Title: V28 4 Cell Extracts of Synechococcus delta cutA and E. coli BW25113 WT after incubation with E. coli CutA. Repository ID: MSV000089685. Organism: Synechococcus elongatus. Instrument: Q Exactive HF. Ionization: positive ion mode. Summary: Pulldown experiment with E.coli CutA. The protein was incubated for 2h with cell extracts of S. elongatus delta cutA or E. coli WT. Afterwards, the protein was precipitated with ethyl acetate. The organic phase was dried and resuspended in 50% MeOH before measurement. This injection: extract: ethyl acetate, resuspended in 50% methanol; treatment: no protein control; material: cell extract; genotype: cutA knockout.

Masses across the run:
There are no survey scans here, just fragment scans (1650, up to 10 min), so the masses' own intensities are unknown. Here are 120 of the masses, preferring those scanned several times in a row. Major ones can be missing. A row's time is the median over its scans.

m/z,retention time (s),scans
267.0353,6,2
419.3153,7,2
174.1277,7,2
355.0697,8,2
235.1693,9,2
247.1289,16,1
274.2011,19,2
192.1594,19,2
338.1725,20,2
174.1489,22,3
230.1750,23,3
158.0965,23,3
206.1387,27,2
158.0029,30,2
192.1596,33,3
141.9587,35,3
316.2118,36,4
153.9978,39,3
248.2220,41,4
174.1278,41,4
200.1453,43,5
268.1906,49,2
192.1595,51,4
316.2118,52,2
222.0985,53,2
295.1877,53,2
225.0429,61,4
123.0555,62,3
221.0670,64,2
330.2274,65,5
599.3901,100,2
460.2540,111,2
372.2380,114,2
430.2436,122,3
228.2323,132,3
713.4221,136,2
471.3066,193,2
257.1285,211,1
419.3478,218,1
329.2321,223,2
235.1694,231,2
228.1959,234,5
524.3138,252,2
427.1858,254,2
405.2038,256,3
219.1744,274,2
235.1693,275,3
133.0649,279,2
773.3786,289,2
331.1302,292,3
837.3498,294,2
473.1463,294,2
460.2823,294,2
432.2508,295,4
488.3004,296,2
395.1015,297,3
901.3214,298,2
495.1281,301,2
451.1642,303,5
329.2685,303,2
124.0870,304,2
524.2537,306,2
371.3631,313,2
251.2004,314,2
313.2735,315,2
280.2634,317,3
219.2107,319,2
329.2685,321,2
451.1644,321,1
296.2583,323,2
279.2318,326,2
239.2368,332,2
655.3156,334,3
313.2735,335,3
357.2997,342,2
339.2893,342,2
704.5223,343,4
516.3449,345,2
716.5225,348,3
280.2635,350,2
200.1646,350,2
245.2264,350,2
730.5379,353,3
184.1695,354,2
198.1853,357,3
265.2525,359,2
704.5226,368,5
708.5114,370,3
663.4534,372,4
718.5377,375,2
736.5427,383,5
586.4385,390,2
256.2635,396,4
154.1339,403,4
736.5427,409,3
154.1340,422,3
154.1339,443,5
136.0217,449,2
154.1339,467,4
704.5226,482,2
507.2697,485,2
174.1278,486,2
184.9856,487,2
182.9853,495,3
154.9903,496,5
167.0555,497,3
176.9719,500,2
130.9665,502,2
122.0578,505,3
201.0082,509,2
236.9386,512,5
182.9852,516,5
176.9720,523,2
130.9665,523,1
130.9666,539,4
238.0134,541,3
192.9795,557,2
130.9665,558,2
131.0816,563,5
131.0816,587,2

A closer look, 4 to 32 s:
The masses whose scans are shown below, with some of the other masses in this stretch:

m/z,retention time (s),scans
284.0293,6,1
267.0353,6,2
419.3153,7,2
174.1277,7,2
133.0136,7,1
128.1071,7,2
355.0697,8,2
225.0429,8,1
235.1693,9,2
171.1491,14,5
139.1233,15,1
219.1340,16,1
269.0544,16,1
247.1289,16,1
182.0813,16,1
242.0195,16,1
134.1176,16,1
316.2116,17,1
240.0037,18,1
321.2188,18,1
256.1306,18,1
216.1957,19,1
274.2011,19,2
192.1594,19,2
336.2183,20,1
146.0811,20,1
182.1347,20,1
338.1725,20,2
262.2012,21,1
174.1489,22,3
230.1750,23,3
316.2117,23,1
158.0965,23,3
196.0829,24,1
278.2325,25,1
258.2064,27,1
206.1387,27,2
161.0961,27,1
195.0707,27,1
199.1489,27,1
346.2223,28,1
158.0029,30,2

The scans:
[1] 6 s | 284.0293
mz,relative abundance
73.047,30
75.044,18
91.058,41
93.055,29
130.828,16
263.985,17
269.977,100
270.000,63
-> By mass alone: 93.055 C3H9O3+, 75.044 C3H7O2+.

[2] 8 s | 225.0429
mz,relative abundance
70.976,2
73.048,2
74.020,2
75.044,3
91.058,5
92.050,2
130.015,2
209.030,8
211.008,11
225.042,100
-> By mass alone: 92.050 C6H6N+, 75.044 C3H7O2+.

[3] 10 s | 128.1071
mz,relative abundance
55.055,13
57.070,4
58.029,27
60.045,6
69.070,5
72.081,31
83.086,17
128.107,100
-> Composition C7H14NO+; not identified further.
Fragment ions: 128.107 = C7H14NO+ precursor; 83.086 = C6H11+ (loss of CH3NO); 72.081 = C4H10N+ (loss of C3H4O); 69.070 = C5H9+ (loss of C2H5NO); 60.045 = C2H6NO+ (loss of C5H8); 58.029 = C2H4NO+ (loss of C5H10); 57.070 = C4H9+ (loss of C3H5NO); 55.055 = C4H7+ (loss of C3H7NO)

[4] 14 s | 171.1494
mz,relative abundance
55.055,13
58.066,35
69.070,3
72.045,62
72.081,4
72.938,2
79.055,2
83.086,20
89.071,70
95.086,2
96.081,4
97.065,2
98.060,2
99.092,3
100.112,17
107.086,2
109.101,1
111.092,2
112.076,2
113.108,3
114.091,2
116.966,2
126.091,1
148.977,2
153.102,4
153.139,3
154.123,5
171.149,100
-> Ion C9H19N2O+, likely [M+H]+ of C9H18N2O; structure open.
Chance of each structure for C9H18N2O [M+H]+: 3-Cyclohexyl-1,1-dimethylurea, CN(C)C(=O)NC1CCCCC1 0.42; something else 0.58
Fragment ions: 171.149 = C9H19N2O+ precursor; 154.123 = C9H16NO+ (loss of NH3); 153.139 = C9H17N2+ (loss of H2O); 113.108 = C6H13N2+ (loss of C3H6O); 100.112 = C6H14N+ (loss of C3H5NO); 96.081 = C6H10N+ (loss of C3H9NO); 89.071 = C3H9N2O+ (loss of C6H10); 83.086 = C6H11+ (loss of C3H8N2O); 72.081 = C4H10N+ (loss of C5H9NO); 72.045 = C3H6NO+ (loss of C6H13N); 69.070 = C5H9+ (loss of C4H10N2O); 58.066 = C3H8N+ (loss of C6H11NO); 55.055 = C4H7+ (loss of C5H12N2O)

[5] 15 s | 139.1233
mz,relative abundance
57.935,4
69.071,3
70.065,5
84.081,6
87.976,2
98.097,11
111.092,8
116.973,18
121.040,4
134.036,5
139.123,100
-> Best ion formula, uncertain: C8H15N2+.
Fragment ions: 139.123 = C8H15N2+ precursor; 111.092 = C6H11N2+ (loss of C2H4); 98.097 = C6H12N+ (loss of C2H3N); 84.081 = C5H10N+ (loss of C3H5N); 70.065 = C4H8N+ (loss of C4H7N); 69.071 = C5H9+ (loss of C3H6N2)

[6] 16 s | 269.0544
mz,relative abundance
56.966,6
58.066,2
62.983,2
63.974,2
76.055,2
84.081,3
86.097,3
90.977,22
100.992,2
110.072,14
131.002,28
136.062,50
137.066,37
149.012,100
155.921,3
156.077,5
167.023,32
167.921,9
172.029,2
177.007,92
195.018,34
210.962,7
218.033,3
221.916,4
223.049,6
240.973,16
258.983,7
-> By mass alone: 136.062 C5H6N5+, 110.072 C5H8N3+.

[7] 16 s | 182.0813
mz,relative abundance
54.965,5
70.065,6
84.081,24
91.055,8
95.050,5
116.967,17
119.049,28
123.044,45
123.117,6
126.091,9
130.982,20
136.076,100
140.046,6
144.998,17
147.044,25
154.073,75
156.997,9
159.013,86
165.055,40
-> Likely Tyrosine, NC(Cc1ccc(O)cc1)C(=O)O (C9H11NO3, [M+H]+).
Chance of each structure for C9H11NO3 [M+H]+: Tyrosine, NC(Cc1ccc(O)cc1)C(=O)O 0.85; something else 0.15
Fragment ions: 165.055 = C9H9O3+ (loss of NH3); 147.044 = C9H7O2+ (loss of H2O + NH3); 136.076 = C8H10NO+ tyrosine immonium; 126.091 = C7H12NO+ (loss of C2O2); 123.044 = C7H7O2+ (loss of C2H5NO); 119.049 = C8H7O+ (loss of CH5NO2); 95.050 = C6H7O+ (*c1ccc(O)cc1); 91.055 = C7H7+ benzyl/tropylium; 84.081 = C5H10N+ (loss of C4H2O3); 70.065 = C4H8N+ (loss of C5H4O3)

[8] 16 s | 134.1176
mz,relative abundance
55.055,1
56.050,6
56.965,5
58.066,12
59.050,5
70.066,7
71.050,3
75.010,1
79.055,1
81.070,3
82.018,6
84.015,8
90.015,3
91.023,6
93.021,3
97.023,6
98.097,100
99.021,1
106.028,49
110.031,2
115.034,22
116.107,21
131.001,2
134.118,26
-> Tentatively Diisopropanolamine, CC(O)CNCC(C)O (C6H15NO2, [M+H]+). This spectrum alone may not be enough to confirm it.
Chance of each structure for C6H15NO2 [M+H]+: Diisopropanolamine, CC(O)CNCC(C)O 0.63; something else 0.37
Fragment ions: 134.118 = C6H16NO2+ precursor; 116.107 = C6H14NO+ (loss of H2O); 98.097 = C6H12N+ (loss of 2 H2O); 70.066 = C4H8N+; 59.050 = C3H7O+ (loss of C3H9NO); 58.066 = C3H8N+ (loss of C3H8O2); 56.050 = C3H6N+

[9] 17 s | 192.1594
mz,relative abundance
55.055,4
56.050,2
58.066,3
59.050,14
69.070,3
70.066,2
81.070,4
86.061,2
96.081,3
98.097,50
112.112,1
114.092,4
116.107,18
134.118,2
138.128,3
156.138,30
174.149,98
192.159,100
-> [M+H]+, C9H21NO3, CC(O)CN(CC(C)O)CC(C)O, Triisopropanolamine [level 2].
Fragment ions: 192.159 = C9H22NO3+ precursor; 174.149 = C9H20NO2+ (loss of H2O); 156.138 = C9H18NO+ (loss of 2 H2O); 138.128 = C9H16N+ (loss of 3 H2O); 116.107 = C6H14NO+ (loss of C3H8O2); 114.092 = C6H12NO+; 98.097 = C6H12N+; 96.081 = C6H10N+; 81.070 = C6H9+; 59.050 = C3H7O+ (loss of C6H15NO2)

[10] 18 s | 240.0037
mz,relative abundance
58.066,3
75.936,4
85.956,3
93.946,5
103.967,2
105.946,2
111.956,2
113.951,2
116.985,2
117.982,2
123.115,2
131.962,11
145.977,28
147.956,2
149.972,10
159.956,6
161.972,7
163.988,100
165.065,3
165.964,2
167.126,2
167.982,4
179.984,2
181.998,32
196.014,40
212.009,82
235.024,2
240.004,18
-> Likely inorganic or metal-containing ion.

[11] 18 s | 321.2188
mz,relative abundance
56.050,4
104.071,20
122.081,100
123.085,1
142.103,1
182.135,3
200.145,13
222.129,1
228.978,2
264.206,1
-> By mass alone: 122.081 C4H12NO3+, 104.071 C4H10NO2+.

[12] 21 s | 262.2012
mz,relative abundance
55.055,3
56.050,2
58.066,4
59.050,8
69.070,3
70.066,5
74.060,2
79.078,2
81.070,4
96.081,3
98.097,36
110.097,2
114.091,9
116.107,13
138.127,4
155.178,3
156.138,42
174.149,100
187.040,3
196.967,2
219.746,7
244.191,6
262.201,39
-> Ion C13H28NO4+, likely [M+H]+ of C13H27NO4; structure open.
Fragment ions: 262.201 = C13H28NO4+ precursor; 244.191 = C13H26NO3+ (loss of H2O); 174.149 = C9H20NO2+ (loss of C4H8O2); 156.138 = C9H18NO+ (loss of C4H10O3); 116.107 = C6H14NO+ (loss of C7H14O3); 114.091 = C6H12NO+ (loss of C7H16O3); 98.097 = C6H12N+ (loss of C7H16O4); 70.066 = C4H8N+ (loss of C9H20O4); 59.050 = C3H7O+; 58.066 = C3H8N+

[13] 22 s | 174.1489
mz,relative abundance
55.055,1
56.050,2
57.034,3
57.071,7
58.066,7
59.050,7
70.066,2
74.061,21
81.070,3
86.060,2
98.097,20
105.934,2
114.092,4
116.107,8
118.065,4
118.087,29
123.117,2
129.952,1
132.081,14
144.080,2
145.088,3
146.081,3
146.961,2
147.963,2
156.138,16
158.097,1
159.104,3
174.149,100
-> Elutes with scan 9, and together they fit one molecule, C9H21NO3, as [M+H]+ there and [M+H-H2O]+ here. The ion is then C9H20NO2+.
Fragment ions: 174.149 = C9H20NO2+ precursor; 156.138 = C9H18NO+ (loss of H2O); 118.087 = C5H12NO2+ (loss of C4H8); 116.107 = C6H14NO+ (loss of C3H6O); 114.092 = C6H12NO+ (loss of C3H8O); 98.097 = C6H12N+ (loss of C3H8O2); 86.060 = C4H8NO+ (loss of C5H12O); 81.070 = C6H9+; 74.061 = C3H8NO+ (loss of C6H12O); 70.066 = C4H8N+ (loss of C5H12O2); 59.050 = C3H7O+ (loss of C6H13NO); 58.066 = C3H8N+ (loss of C6H12O2); 57.071 = C4H9+ (loss of C5H11NO2); 57.034 = C3H5O+ (loss of C6H15NO); 56.050 = C3H6N+ (loss of C6H14O2); 55.055 = C4H7+ (loss of C5H13NO2)

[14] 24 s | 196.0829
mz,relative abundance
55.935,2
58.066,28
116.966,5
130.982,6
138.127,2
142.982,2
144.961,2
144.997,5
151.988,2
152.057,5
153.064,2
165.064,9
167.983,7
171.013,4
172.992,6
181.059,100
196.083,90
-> Best ion formula, uncertain: C7H10N5O2+. This spectrum alone may not be enough to confirm it.
Fragment ions: 196.083 = C7H10N5O2+ precursor; 181.059 = C6H7N5O2+•; 152.057 = C5H6N5O+ (loss of C2H4O); 58.066 = C3H8N+ (loss of C4H2N4O2)

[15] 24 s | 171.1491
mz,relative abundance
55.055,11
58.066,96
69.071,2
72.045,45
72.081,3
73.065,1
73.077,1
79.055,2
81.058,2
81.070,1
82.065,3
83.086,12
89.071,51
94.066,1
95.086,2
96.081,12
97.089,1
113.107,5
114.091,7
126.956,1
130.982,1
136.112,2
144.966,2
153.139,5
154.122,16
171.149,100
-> Ion C9H19N2O+, likely [M+H]+ of C9H18N2O; structure open.
Chance of each structure for C9H18N2O [M+H]+: CC1(C)CC(=NO)CC(C)(C)N1 0.10; something else 0.90
Fragment ions: 171.149 = C9H19N2O+ precursor; 154.122 = C9H16NO+ (loss of NH3); 153.139 = C9H17N2+ (loss of H2O); 114.091 = C6H12NO+ (loss of C3H7N); 113.107 = C6H13N2+ (loss of C3H6O); 96.081 = C6H10N+ (loss of C3H9NO); 89.071 = C3H9N2O+ (loss of C6H10); 83.086 = C6H11+ (loss of C3H8N2O); 72.045 = C3H6NO+ (loss of C6H13N); 58.066 = C3H8N+ (loss of C6H11NO); 55.055 = C4H7+ (loss of C5H12N2O)

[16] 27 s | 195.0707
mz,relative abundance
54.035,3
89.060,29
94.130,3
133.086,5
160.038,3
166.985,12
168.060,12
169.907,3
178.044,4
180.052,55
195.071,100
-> Best ion formula, uncertain: C7H8N5O2+. What was isolated is the M+1 isotope of that ion.

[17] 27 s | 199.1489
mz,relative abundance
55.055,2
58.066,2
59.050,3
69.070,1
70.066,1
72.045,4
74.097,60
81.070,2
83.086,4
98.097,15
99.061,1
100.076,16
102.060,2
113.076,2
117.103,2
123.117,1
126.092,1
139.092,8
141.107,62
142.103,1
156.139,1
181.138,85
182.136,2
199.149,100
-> Neutral losses: H2O to 181.138.

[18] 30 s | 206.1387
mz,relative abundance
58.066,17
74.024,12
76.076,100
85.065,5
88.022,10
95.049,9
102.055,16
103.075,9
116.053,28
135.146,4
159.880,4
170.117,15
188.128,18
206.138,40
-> Level 2: Dexpanthenol | C9H19NO4 | [M+H]+ | CC(C)(CO)C(O)C(=O)NCCCO Isomers are not excluded.
Fragment ions: 206.138 = C9H20NO4+ precursor; 170.117 = C9H16NO2+ (loss of 2 H2O); 103.075 = C5H11O2+ (*C(O)C(C)(C)CO); 102.055 = C4H8NO2+ (*C(=O)NCCCO); 95.049 = C6H7O+; 85.065 = C5H9O+ (loss of C4H11NO3); 76.076 = C3H10NO+ (loss of C6H10O3); 74.024 = C2H4NO2+ (loss of C7H16O2); 58.066 = C3H8N+ (loss of C6H12O4)

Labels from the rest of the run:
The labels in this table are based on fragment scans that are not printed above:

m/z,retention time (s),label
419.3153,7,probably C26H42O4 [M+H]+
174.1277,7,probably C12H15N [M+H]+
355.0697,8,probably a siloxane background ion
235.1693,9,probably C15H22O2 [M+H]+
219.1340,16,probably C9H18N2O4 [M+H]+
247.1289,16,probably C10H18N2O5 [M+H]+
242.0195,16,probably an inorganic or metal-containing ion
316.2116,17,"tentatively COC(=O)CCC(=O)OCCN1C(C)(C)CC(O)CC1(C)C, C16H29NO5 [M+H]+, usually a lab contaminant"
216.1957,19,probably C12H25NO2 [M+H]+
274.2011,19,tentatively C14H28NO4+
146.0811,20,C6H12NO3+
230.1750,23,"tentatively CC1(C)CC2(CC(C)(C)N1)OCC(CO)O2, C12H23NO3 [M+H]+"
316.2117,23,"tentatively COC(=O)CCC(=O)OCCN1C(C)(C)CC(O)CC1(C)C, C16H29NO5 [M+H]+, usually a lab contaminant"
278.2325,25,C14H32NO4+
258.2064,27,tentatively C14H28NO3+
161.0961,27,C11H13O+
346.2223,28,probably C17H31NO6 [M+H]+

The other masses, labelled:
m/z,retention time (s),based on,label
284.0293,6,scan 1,not assigned
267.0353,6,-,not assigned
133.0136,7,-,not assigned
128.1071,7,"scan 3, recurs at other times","C7H14NO+ (perhaps background, or a peak's tail)"
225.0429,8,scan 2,not assigned
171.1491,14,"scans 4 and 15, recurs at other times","probably C9H18N2O [M+H]+ (perhaps background, or a peak's tail)"
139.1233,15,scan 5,tentatively C8H15N2+
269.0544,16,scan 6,not assigned
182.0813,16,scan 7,"likely Tyrosine, C9H11NO3 [M+H]+"
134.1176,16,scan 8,"tentatively Diisopropanolamine, C6H15NO2 [M+H]+, usually a lab contaminant"
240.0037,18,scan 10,probably an inorganic or metal-containing ion
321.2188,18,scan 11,not assigned
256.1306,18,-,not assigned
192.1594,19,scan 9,"putatively Triisopropanolamine, C9H21NO3 [M+H]+, usually a lab contaminant"
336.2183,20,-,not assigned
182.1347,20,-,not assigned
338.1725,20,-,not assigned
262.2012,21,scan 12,probably C13H27NO4 [M+H]+
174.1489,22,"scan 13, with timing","probably [M+H-H2O]+ of the molecule that gives 192.1594 (putatively Triisopropanolamine), usually a lab contaminant"
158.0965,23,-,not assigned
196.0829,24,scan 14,tentatively C7H10N5O2+
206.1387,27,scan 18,"putatively Dexpanthenol, C9H19NO4 [M+H]+"
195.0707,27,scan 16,perhaps an isotope peak of C7H8N5O2+
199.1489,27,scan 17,not assigned
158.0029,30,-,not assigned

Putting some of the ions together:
- At 19 s, 2 masses probably come from one molecule, putatively Triisopropanolamine (C9H21NO3), usually a lab contaminant: 192.1594 [M+H]+ and 174.1489 [M+H-H2O]+.